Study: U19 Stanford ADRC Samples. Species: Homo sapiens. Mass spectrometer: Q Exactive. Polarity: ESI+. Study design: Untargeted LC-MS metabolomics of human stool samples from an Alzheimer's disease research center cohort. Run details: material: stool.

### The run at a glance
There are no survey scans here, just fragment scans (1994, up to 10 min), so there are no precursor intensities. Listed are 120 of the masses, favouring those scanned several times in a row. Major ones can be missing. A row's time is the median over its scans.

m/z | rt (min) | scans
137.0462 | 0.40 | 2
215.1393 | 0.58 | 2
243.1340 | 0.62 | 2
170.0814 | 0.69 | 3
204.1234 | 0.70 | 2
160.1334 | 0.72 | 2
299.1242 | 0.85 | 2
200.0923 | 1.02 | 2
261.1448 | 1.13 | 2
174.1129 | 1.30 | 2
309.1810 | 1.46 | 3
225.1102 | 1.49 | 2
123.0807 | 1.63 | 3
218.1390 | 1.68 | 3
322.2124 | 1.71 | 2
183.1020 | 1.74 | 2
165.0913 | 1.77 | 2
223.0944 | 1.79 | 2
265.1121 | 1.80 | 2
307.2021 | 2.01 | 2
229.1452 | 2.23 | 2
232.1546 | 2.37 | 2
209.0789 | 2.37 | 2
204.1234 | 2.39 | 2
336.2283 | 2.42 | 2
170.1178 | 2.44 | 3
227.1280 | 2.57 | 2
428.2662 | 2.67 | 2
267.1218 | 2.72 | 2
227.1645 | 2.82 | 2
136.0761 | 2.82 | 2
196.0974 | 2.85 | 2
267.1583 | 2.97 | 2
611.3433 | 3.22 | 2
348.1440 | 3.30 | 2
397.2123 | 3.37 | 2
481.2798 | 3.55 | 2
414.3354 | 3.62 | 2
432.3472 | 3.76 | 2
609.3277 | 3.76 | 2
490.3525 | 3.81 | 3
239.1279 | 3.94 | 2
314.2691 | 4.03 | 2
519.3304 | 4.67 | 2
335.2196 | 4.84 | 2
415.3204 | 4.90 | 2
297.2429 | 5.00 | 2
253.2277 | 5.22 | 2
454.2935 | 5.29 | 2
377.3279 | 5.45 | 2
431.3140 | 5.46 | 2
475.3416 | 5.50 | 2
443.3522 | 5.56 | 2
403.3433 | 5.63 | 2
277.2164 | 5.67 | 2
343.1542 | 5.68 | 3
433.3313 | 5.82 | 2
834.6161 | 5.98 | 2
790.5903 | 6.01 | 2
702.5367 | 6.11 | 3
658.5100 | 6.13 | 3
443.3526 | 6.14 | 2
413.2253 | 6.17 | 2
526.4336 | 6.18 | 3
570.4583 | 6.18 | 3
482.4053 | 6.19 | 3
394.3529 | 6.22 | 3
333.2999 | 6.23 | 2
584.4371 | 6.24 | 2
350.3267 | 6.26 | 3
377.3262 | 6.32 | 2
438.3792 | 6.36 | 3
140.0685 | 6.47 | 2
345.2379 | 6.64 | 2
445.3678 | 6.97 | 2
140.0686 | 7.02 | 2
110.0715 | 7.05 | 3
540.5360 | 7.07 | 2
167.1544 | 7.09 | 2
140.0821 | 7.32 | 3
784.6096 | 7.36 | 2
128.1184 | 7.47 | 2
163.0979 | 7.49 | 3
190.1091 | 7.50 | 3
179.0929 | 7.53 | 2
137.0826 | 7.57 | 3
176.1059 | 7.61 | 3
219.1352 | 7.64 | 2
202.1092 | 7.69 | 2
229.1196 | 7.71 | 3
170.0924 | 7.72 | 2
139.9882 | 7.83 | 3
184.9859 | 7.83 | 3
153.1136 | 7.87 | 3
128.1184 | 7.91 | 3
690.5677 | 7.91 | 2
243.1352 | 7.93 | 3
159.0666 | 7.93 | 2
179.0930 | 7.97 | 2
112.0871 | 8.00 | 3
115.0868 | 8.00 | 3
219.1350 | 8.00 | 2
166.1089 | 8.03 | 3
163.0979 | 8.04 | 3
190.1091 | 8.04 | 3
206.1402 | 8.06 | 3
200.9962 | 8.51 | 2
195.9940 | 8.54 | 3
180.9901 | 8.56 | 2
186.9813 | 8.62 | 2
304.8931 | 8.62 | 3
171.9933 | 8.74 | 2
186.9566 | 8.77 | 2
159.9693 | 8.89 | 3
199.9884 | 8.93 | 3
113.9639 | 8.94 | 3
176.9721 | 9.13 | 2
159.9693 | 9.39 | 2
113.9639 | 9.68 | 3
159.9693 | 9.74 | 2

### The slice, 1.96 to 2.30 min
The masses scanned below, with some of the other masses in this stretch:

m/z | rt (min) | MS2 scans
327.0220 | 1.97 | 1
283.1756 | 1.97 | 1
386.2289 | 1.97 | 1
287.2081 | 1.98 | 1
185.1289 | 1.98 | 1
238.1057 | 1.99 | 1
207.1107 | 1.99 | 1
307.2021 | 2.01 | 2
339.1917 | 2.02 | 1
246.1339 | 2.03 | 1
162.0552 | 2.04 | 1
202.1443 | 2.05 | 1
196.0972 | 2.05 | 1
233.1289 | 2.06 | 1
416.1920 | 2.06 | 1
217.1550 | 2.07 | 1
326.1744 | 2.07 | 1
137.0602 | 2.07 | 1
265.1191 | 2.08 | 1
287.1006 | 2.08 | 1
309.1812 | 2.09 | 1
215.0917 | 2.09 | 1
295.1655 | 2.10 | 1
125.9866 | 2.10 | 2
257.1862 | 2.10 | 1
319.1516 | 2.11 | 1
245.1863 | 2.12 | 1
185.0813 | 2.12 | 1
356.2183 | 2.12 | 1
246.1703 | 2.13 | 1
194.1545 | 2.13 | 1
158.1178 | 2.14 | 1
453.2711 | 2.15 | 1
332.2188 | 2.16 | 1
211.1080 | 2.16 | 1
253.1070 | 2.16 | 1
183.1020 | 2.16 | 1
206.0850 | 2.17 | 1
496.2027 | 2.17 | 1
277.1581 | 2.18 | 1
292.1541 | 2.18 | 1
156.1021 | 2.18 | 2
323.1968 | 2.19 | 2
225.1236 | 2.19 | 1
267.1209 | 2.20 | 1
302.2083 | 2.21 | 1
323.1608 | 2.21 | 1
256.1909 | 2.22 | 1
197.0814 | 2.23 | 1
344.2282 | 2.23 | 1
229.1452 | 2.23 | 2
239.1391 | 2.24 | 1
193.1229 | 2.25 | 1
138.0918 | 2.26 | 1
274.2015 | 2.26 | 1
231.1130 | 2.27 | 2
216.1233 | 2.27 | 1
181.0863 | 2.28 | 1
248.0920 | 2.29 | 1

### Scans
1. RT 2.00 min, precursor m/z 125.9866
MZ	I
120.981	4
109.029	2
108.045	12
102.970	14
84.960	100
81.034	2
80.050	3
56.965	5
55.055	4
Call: Probably not a sample metabolite as such: calcium adduct ion, CaC3H4NO2+.

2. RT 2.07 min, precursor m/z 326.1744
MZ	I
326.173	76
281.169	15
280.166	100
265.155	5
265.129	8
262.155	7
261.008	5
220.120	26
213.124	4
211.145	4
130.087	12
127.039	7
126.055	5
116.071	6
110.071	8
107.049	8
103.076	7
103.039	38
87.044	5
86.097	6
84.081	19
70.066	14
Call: Low-mass fragments fit 130.087 C6H12NO2+, 127.039 C6H7O3+, 116.071 C5H10NO2+, 110.071 C5H8N3+, 107.049 C7H7O+, 103.076 C5H11O2+, 103.039 C4H7O3+, 87.044 C4H7O2+, 86.097 C5H12N+, 84.081 C5H10N+, 70.066 C4H8N+. Commonly read as 84.081 (lysine or pipecolate immonium), though other structures fit.

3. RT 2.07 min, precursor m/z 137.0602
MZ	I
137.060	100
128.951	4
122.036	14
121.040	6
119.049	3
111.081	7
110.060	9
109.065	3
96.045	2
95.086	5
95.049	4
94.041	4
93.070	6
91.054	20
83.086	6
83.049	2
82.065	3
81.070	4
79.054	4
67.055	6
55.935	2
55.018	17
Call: Composition C8H9O2+; not identified further.
Annotated peaks:
137.060: C8H9O2+ precursor
122.036: C7H6O2+•
119.049: C8H7O+ loss of H2O
109.065: C7H9O+ loss of CO
95.049: C6H7O+ loss of C2H2O
94.041: C6H6O+•
93.070: C7H9+ loss of CO2
91.054: C7H7+ loss of CH2O2
83.049: C5H7O+ loss of C3H2O
81.070: C6H9+ loss of C2O2
79.054: C6H7+ loss of C2H2O2
67.055: C5H7+ loss of C3H2O2
55.018: C3H3O+ loss of C5H6O

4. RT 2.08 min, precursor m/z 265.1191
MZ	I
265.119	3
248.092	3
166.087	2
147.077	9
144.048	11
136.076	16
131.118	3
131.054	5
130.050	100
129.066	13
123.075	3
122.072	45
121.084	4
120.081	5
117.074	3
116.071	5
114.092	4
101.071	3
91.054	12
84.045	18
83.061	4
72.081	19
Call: C13H16N2O4, seen as [M+H]+; assigned to Phenylacetylglutamine, NC(=O)CCC(NC(=O)Cc1ccccc1)C(=O)O. Class: Carboxylic acids and derivatives.
Annotated peaks:
265.119: C13H17N2O4+ precursor
147.077: C5H11N2O3+ (*NC(CCC(N)=O)C(=O)O)
136.076: C8H10NO+ (*NC(=O)Cc1ccccc1)
130.050: C5H8NO3+ (*C(CCC(N)=O)C(=O)O)
129.066: C5H9N2O2+
120.081: C8H10N+
116.071: C5H10NO2+
91.054: C7H7+ benzyl/tropylium
84.045: C4H6NO+
83.061: C4H7N2+
72.081: C4H10N+
Chance of each structure for C13H16N2O4 [M+H]+:
Phenylacetylglutamine, NC(=O)CCC(NC(=O)Cc1ccccc1)C(=O)O, p=0.92
something else, p=0.08

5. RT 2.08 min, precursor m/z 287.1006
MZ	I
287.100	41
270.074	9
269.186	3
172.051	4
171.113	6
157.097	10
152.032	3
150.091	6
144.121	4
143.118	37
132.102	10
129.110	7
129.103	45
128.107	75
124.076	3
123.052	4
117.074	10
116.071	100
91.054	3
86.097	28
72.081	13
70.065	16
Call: Elutes with scan 4, and the two masses fit one molecule, C13H16N2O4, as [M+H]+ there and [M+Na]+ here. Tentatively Phenylacetylglutamine, NC(=O)CCC(NC(=O)Cc1ccccc1)C(=O)O (C13H16N2O4, [M+Na]+). Class: Carboxylic acids and derivatives.
Annotated peaks:
287.100: C13H16N2NaO4+ precursor
270.074: C13H13NNaO4+ loss of NH3
157.097: C7H13N2O2+
150.091: C9H12NO+
129.103: C6H13N2O+
128.107: C7H14NO+
123.052: C4H8N2NaO+
116.071: C5H10NO2+
86.097: C5H12N+
72.081: C4H10N+
70.065: C4H8N+
Chance of each structure for C13H16N2O4 [M+Na]+:
Phenylacetylglutamine, NC(=O)CCC(NC(=O)Cc1ccccc1)C(=O)O, p=0.63
something else, p=0.37

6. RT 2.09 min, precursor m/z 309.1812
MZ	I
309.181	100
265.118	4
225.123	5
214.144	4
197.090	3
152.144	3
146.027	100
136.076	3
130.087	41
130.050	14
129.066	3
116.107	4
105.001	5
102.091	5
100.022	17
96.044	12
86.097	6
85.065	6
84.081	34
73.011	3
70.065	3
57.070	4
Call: Ion formula probably C16H25N2O4+. This scan alone may not settle the call.

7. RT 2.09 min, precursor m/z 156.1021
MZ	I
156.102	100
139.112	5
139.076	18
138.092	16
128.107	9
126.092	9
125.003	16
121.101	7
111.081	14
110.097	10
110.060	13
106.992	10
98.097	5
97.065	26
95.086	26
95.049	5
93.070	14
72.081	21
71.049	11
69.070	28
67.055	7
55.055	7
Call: Composition C8H14NO2+; not identified further.
Annotated peaks:
156.102: C8H14NO2+ precursor
139.076: C8H11O2+ loss of NH3
138.092: C8H12NO+ loss of H2O
128.107: C7H14NO+ loss of CO
126.092: C7H12NO+ loss of CH2O
111.081: C7H11O+ loss of CH3NO
110.097: C7H12N+ loss of CH2O2
110.060: C6H8NO+ loss of C2H6O
98.097: C6H12N+ loss of C2H2O2
97.065: C6H9O+ loss of C2H5NO
95.086: C7H11+ loss of CH3NO2
95.049: C6H7O+ loss of C2H7NO
93.070: C7H9+ loss of CH5NO2
72.081: C4H10N+ loss of C4H4O2
71.049: C4H7O+ loss of C4H7NO
69.070: C5H9+ loss of C3H5NO2
67.055: C5H7+ loss of C3H7NO2
55.055: C4H7+

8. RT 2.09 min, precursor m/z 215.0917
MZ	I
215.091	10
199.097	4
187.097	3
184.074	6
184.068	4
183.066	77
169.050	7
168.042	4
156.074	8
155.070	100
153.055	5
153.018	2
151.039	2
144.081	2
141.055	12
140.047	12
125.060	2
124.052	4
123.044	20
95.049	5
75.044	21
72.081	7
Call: Ion C10H15O5+, likely [M+H]+ of C10H14O5; structure open.
Annotated peaks:
215.091: C10H15O5+ precursor
183.066: C9H11O4+ loss of CH4O
169.050: C8H9O4+ loss of C2H6O
155.070: C8H11O3+ loss of C2H4O2
153.055: C8H9O3+ loss of C2H6O2
141.055: C7H9O3+ loss of C3H6O2
140.047: C7H8O3+•
123.044: C7H7O2+ loss of C3H8O3
95.049: C6H7O+
75.044: C3H7O2+

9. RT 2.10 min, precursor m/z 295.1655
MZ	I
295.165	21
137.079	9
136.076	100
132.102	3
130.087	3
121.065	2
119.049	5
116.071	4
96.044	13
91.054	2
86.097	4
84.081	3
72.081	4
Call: Level 2: H-Tyr-Leu-OH | C15H22N2O4 | [M+H]+ | CC(C)CC(NC(=O)C(N)Cc1ccc(O)cc1)C(=O)O Ambiguous: H-Tyr-Ile-OH (CCC(C)C(NC(=O)C(N)Cc1ccc(O)cc1)C(=O)O) fits too.
Annotated peaks:
295.165: C15H23N2O4+ precursor
136.076: C8H10NO+
132.102: C6H14NO2+
130.087: C6H12NO2+
121.065: C8H9O+
119.049: C8H7O+
91.054: C7H7+
86.097: C5H12N+

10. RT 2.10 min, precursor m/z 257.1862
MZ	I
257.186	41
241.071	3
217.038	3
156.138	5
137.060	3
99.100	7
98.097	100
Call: Ion C13H25N2O3+, likely [M+H]+ of C13H24N2O3; structure open. Class: Carboxylic acids and derivatives.
Annotated peaks:
257.186: C13H25N2O3+ precursor
156.138: C9H18NO+
98.097: C6H12N+

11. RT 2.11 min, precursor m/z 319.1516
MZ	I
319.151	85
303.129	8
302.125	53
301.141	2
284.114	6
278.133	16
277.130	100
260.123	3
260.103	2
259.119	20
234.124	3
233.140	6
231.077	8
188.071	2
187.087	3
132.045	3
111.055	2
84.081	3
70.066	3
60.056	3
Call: Ion formula probably C14H19N6O3+. This scan alone may not settle the call.
Annotated peaks:
319.151: C14H19N6O3+ precursor
302.125: C14H16N5O3+ loss of NH3
284.114: C14H14N5O2+ loss of H2O + NH3
277.130: C13H17N4O3+ loss of CH2N2
259.119: C13H15N4O2+ loss of CH4N2O
233.140: C12H17N4O+ loss of C2H2N2O2
231.077: C12H11N2O3+ loss of C2H8N4

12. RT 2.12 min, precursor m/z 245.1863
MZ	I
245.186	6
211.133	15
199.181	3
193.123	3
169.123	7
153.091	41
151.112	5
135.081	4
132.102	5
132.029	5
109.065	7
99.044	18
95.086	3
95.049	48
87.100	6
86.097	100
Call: Ion C12H25N2O3+, likely [M+H]+ of C12H24N2O3; structure open. Class: Carboxylic acids and derivatives.
Annotated peaks:
245.186: C12H25N2O3+ precursor
169.123: C10H17O2+ loss of C2H8N2O
153.091: C9H13O2+
151.112: C10H15O+
132.102: C6H14NO2+
109.065: C7H9O+
99.044: C5H7O2+
95.049: C6H7O+
86.097: C5H12N+
Chance of each structure for C12H24N2O3 [M+H]+:
H-Leu-Ile-OH, CCC(C)C(NC(=O)C(N)CC(C)C)C(=O)O, p=0.06
Leucylleucine, CC(C)CC(N)C(=O)NC(CC(C)C)C(=O)O, p=0.05
something else, p=0.89

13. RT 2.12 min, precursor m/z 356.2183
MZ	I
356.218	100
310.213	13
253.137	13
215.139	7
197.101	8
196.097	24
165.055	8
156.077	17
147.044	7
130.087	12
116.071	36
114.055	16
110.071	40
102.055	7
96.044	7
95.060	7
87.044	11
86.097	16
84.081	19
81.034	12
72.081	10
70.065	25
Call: Ion formula probably C17H30N3O5+.
Annotated peaks:
356.218: C17H30N3O5+ precursor
310.213: C16H28N3O3+ loss of CH2O2
215.139: C10H19N2O3+
196.097: C10H14NO3+
165.055: C9H9O3+
156.077: C6H10N3O2+
147.044: C9H7O2+
130.087: C6H12NO2+
116.071: C5H10NO2+
114.055: C5H8NO2+
110.071: C5H8N3+
102.055: C4H8NO2+
96.044: C5H6NO+
95.060: C5H7N2+
87.044: C4H7O2+
86.097: C5H12N+
84.081: C5H10N+
81.034: C5H5O+
72.081: C4H10N+
70.065: C4H8N+

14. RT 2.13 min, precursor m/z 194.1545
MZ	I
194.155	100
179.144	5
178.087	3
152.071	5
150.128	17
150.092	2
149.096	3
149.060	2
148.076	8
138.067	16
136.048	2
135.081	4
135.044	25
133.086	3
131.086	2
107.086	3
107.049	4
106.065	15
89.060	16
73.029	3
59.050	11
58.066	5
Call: Ion formula probably C12H20NO+. This spectrum alone may not be enough to confirm it.

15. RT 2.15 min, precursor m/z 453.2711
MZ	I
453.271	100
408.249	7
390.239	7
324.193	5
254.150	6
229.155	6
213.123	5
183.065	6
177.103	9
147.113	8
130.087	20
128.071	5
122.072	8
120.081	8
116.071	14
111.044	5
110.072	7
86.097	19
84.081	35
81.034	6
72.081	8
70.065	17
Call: Ion formula probably C22H37N4O6+.
Annotated peaks:
453.271: C22H37N4O6+ precursor
408.249: C21H34N3O5+ loss of CH3NO
390.239: C21H32N3O4+ loss of CH5NO2
324.193: C16H26N3O4+
254.150: C12H20N3O3+
229.155: C11H21N2O3+
213.123: C10H17N2O3+
183.065: C9H11O4+
177.103: C10H13N2O+
147.113: C6H15N2O2+
130.087: C6H12NO2+
128.071: C6H10NO2+
122.072: C6H8N3+
120.081: C8H10N+
116.071: C5H10NO2+
111.044: C6H7O2+
110.072: C5H8N3+
86.097: C5H12N+
84.081: C5H10N+
81.034: C5H5O+
72.081: C4H10N+
70.065: C4H8N+

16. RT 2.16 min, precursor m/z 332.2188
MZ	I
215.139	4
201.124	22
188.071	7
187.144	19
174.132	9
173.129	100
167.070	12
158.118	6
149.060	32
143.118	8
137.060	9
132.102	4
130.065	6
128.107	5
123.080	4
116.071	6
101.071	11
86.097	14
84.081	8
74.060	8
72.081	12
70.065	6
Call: [M+H]+ of C15H29N3O5; a weak lead is Thr-Val-Ile, CCC(C)C(NC(=O)C(NC(=O)C(N)C(C)O)C(C)C)C(=O)O or something close to it.
Annotated peaks:
201.124: C9H17N2O3+
187.144: C9H19N2O2+
173.129: C8H17N2O2+
167.070: C9H11O3+
158.118: C8H16NO2+
149.060: C9H9O2+
143.118: C7H15N2O+
137.060: C8H9O2+
132.102: C6H14NO2+
130.065: C9H8N+
128.107: C7H14NO+
116.071: C5H10NO2+
101.071: C4H9N2O+
86.097: C5H12N+
84.081: C5H10N+
74.060: C3H8NO+
72.081: C4H10N+
70.065: C4H8N+
Chance of each structure for C15H29N3O5 [M+H]+:
Thr-Val-Ile, CCC(C)C(NC(=O)C(NC(=O)C(N)C(C)O)C(C)C)C(=O)O, p=0.21
Thr-Val-Leu, CC(C)CC(NC(=O)C(NC(=O)C(N)C(C)O)C(C)C)C(=O)O, p=0.13
something else, p=0.66

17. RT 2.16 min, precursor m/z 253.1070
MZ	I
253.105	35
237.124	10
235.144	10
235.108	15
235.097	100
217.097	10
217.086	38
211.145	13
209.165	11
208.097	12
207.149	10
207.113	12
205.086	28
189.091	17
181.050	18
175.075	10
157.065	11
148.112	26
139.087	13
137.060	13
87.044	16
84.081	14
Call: Precursor loses H2O to 235.097, 2 H2O to 217.086, CH2O2 + H2O to 189.091. Low-mass fragments fit 148.112 C10H14N+, 137.060 C8H9O2+, 87.044 C4H7O2+, 84.081 C5H10N+.

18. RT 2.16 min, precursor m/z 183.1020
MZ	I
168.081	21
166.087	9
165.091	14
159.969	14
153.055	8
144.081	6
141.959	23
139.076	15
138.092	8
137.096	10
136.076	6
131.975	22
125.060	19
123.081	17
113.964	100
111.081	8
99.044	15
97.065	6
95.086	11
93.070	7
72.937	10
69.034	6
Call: Precursor loses H2O to 165.091, CH2O2 to 137.096, C2H4O2 to 123.081. Low-mass fragments fit 153.055 C8H9O3+, 139.076 C8H11O2+, 138.092 C8H12NO+, 137.096 C9H13O+, 136.076 C8H10NO+, 125.060 C7H9O2+, 123.081 C8H11O+, 111.081 C7H11O+, 99.044 C5H7O2+, 97.065 C6H9O+, 95.086 C7H11+, 93.070 C7H9+, 69.034 C4H5O+.

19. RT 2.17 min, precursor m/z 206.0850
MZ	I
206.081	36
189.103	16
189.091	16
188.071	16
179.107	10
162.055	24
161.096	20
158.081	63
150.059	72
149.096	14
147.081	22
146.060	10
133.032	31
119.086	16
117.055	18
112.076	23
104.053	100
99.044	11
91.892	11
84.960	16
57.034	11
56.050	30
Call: Tentatively N-propanoyl-methionine, CCC(=O)NC(CCSC)C(=O)O (C8H15NO3S, [M+H]+). Class: Carboxylic acids and derivatives.
Annotated peaks:
158.081: C7H12NO3+ loss of CH4S
150.059: C5H12NO2S+ loss of C3H4O
133.032: C5H9O2S+ loss of C3H7NO
117.055: C5H9O3+ loss of C3H7NS
112.076: C6H10NO+ loss of C2H6O2S
104.053: C4H10NS+
99.044: C5H7O2+
57.034: C3H5O+
56.050: C3H6N+
Chance of each structure for C8H15NO3S [M+H]+:
N-propanoyl-methionine, CCC(=O)NC(CCSC)C(=O)O, p=0.70
something else, p=0.30

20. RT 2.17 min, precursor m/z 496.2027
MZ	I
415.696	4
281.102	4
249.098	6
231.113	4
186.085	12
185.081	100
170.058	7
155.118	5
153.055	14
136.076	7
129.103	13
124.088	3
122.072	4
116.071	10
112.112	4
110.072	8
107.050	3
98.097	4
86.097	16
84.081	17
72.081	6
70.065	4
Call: Ion C20H34NO13+, likely [M+NH4]+ of C20H30O13; structure open.
Annotated peaks:
249.098: C10H17O7+
185.081: C9H13O4+
153.055: C8H9O3+

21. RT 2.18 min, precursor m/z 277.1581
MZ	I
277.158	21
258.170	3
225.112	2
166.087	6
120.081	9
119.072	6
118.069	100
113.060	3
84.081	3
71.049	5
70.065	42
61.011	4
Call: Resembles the [M+H]+ spectrum of Met-Leu (CSCCC(N)C(=O)NC(CC(C)C)C(=O)O, m/z 263.1424); the precursor differs by +CH2. Formula C12H24N2O3S, [M+H]+. Reads as one more CH2 (methylated form or homolog). Treat the relationship as a lead only.
Annotated peaks:
277.158: C12H25N2O3S+ precursor
120.081: C8H10N+
118.069: C5H12NS+
84.081: C5H10N+
70.065: C4H8N+
61.011: C2H5S+

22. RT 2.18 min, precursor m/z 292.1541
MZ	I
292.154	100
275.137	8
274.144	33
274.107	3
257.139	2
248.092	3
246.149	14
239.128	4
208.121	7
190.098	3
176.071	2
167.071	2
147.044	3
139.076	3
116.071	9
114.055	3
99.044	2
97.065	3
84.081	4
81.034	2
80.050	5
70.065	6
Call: Ion formula probably C16H22NO4+.
Annotated peaks:
292.154: C16H22NO4+ precursor
274.144: C16H20NO3+ loss of H2O
248.092: C13H14NO4+ loss of C3H8
246.149: C15H20NO2+ loss of CH2O2
239.128: C13H19O4+ loss of C3H3N
176.071: C10H10NO2+
167.071: C9H11O3+
147.044: C9H7O2+
139.076: C8H11O2+
116.071: C5H10NO2+
114.055: C5H8NO2+
99.044: C5H7O2+
97.065: C6H9O+
84.081: C5H10N+
81.034: C5H5O+
80.050: C5H6N+
70.065: C4H8N+

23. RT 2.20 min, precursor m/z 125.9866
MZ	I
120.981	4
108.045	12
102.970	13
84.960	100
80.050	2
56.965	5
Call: Probably not a sample metabolite as such: calcium adduct ion, CaC3H4NO2+.

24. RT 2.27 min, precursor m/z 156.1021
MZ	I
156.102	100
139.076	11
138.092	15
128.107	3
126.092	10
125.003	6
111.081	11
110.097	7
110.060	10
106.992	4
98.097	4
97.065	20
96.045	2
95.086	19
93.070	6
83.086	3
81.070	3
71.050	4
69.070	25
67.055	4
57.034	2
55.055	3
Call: Composition C8H14NO2+; not identified further.
Annotated peaks:
156.102: C8H14NO2+ precursor
139.076: C8H11O2+ loss of NH3
138.092: C8H12NO+ loss of H2O
128.107: C7H14NO+ loss of CO
126.092: C7H12NO+ loss of CH2O
111.081: C7H11O+ loss of CH3NO
110.097: C7H12N+ loss of CH2O2
110.060: C6H8NO+ loss of C2H6O
98.097: C6H12N+ loss of C2H2O2
97.065: C6H9O+ loss of C2H5NO
96.045: C5H6NO+ loss of C3H8O
95.086: C7H11+ loss of CH3NO2
93.070: C7H9+ loss of CH5NO2
83.086: C6H11+ loss of C2H3NO2
81.070: C6H9+ loss of C2H5NO2
71.050: C4H7O+ loss of C4H7NO
69.070: C5H9+ loss of C3H5NO2
67.055: C5H7+ loss of C3H7NO2
57.034: C3H5O+ loss of C5H9NO
55.055: C4H7+

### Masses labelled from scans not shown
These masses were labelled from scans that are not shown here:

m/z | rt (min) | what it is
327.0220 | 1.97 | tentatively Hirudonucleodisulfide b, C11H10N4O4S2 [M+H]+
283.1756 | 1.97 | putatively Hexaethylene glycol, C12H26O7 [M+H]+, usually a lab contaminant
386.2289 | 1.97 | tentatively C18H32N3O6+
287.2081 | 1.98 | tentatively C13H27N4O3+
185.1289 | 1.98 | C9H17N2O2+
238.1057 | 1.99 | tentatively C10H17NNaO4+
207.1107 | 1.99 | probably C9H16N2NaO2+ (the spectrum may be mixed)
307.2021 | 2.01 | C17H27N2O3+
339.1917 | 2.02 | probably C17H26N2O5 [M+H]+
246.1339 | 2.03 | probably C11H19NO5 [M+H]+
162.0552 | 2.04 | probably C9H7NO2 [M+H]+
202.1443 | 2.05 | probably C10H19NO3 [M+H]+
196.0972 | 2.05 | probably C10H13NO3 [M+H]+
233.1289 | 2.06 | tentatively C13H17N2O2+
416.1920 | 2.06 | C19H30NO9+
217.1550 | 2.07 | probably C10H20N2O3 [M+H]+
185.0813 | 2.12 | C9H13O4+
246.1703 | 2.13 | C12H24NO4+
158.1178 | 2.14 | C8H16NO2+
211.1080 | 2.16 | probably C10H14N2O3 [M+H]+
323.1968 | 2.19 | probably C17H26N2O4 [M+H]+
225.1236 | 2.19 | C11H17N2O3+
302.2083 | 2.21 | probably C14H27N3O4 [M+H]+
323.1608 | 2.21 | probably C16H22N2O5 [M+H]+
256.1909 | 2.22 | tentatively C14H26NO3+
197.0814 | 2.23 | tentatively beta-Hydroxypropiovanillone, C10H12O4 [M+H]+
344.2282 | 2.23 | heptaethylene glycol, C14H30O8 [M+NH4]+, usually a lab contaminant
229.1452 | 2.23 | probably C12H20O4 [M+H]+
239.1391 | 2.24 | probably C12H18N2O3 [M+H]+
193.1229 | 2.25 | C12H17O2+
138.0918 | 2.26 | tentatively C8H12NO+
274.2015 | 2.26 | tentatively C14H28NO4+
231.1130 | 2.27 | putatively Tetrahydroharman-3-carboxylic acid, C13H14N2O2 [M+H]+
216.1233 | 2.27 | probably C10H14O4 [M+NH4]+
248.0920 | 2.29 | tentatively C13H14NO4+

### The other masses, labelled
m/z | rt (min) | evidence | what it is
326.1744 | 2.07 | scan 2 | unlabelled
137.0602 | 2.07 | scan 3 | C8H9O2+
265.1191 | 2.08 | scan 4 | Phenylacetylglutamine, C13H16N2O4 [M+H]+
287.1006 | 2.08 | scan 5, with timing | probably [M+Na]+ of the molecule that gives 265.1191 (Phenylacetylglutamine)
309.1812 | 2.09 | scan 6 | tentatively C16H25N2O4+
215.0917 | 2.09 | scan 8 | probably C10H14O5 [M+H]+
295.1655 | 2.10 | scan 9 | putatively H-Tyr-Leu-OH or an isomer, C15H22N2O4 [M+H]+
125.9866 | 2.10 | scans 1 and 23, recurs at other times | probably a calcium adduct ion (perhaps background, or a peak's tail)
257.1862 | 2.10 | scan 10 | probably C13H24N2O3 [M+H]+
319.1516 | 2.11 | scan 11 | tentatively C14H19N6O3+
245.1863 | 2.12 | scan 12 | probably C12H24N2O3 [M+H]+
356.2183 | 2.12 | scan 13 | tentatively C17H30N3O5+
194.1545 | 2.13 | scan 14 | tentatively C12H20NO+
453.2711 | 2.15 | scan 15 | tentatively C22H37N4O6+
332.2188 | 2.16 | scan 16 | tentatively Thr-Val-Ile or an isomer, C15H29N3O5 [M+H]+
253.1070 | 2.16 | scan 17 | unlabelled
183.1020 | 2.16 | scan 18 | unlabelled
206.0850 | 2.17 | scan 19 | tentatively N-propanoyl-methionine, C8H15NO3S [M+H]+
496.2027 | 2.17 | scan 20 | probably C20H30O13 [M+NH4]+
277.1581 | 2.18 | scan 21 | probably C12H24N2O3S [M+H]+
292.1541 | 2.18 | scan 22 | tentatively C16H22NO4+
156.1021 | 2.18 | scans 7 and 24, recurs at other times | C8H14NO2+ (perhaps background, or a peak's tail)
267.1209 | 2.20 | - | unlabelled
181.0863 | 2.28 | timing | probably [M+H-H2O]+ of the molecule that gives 216.1233 (C10H14O4)

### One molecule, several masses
- At 2.08 min, 2 masses probably come from one molecule, Phenylacetylglutamine (C13H16N2O4): 265.1191 [M+H]+ and 287.1006 [M+Na]+.
- At 2.27 min, 2 masses probably come from one molecule, C10H14O4: 216.1233 [M+NH4]+ and 181.0863 [M+H-H2O]+.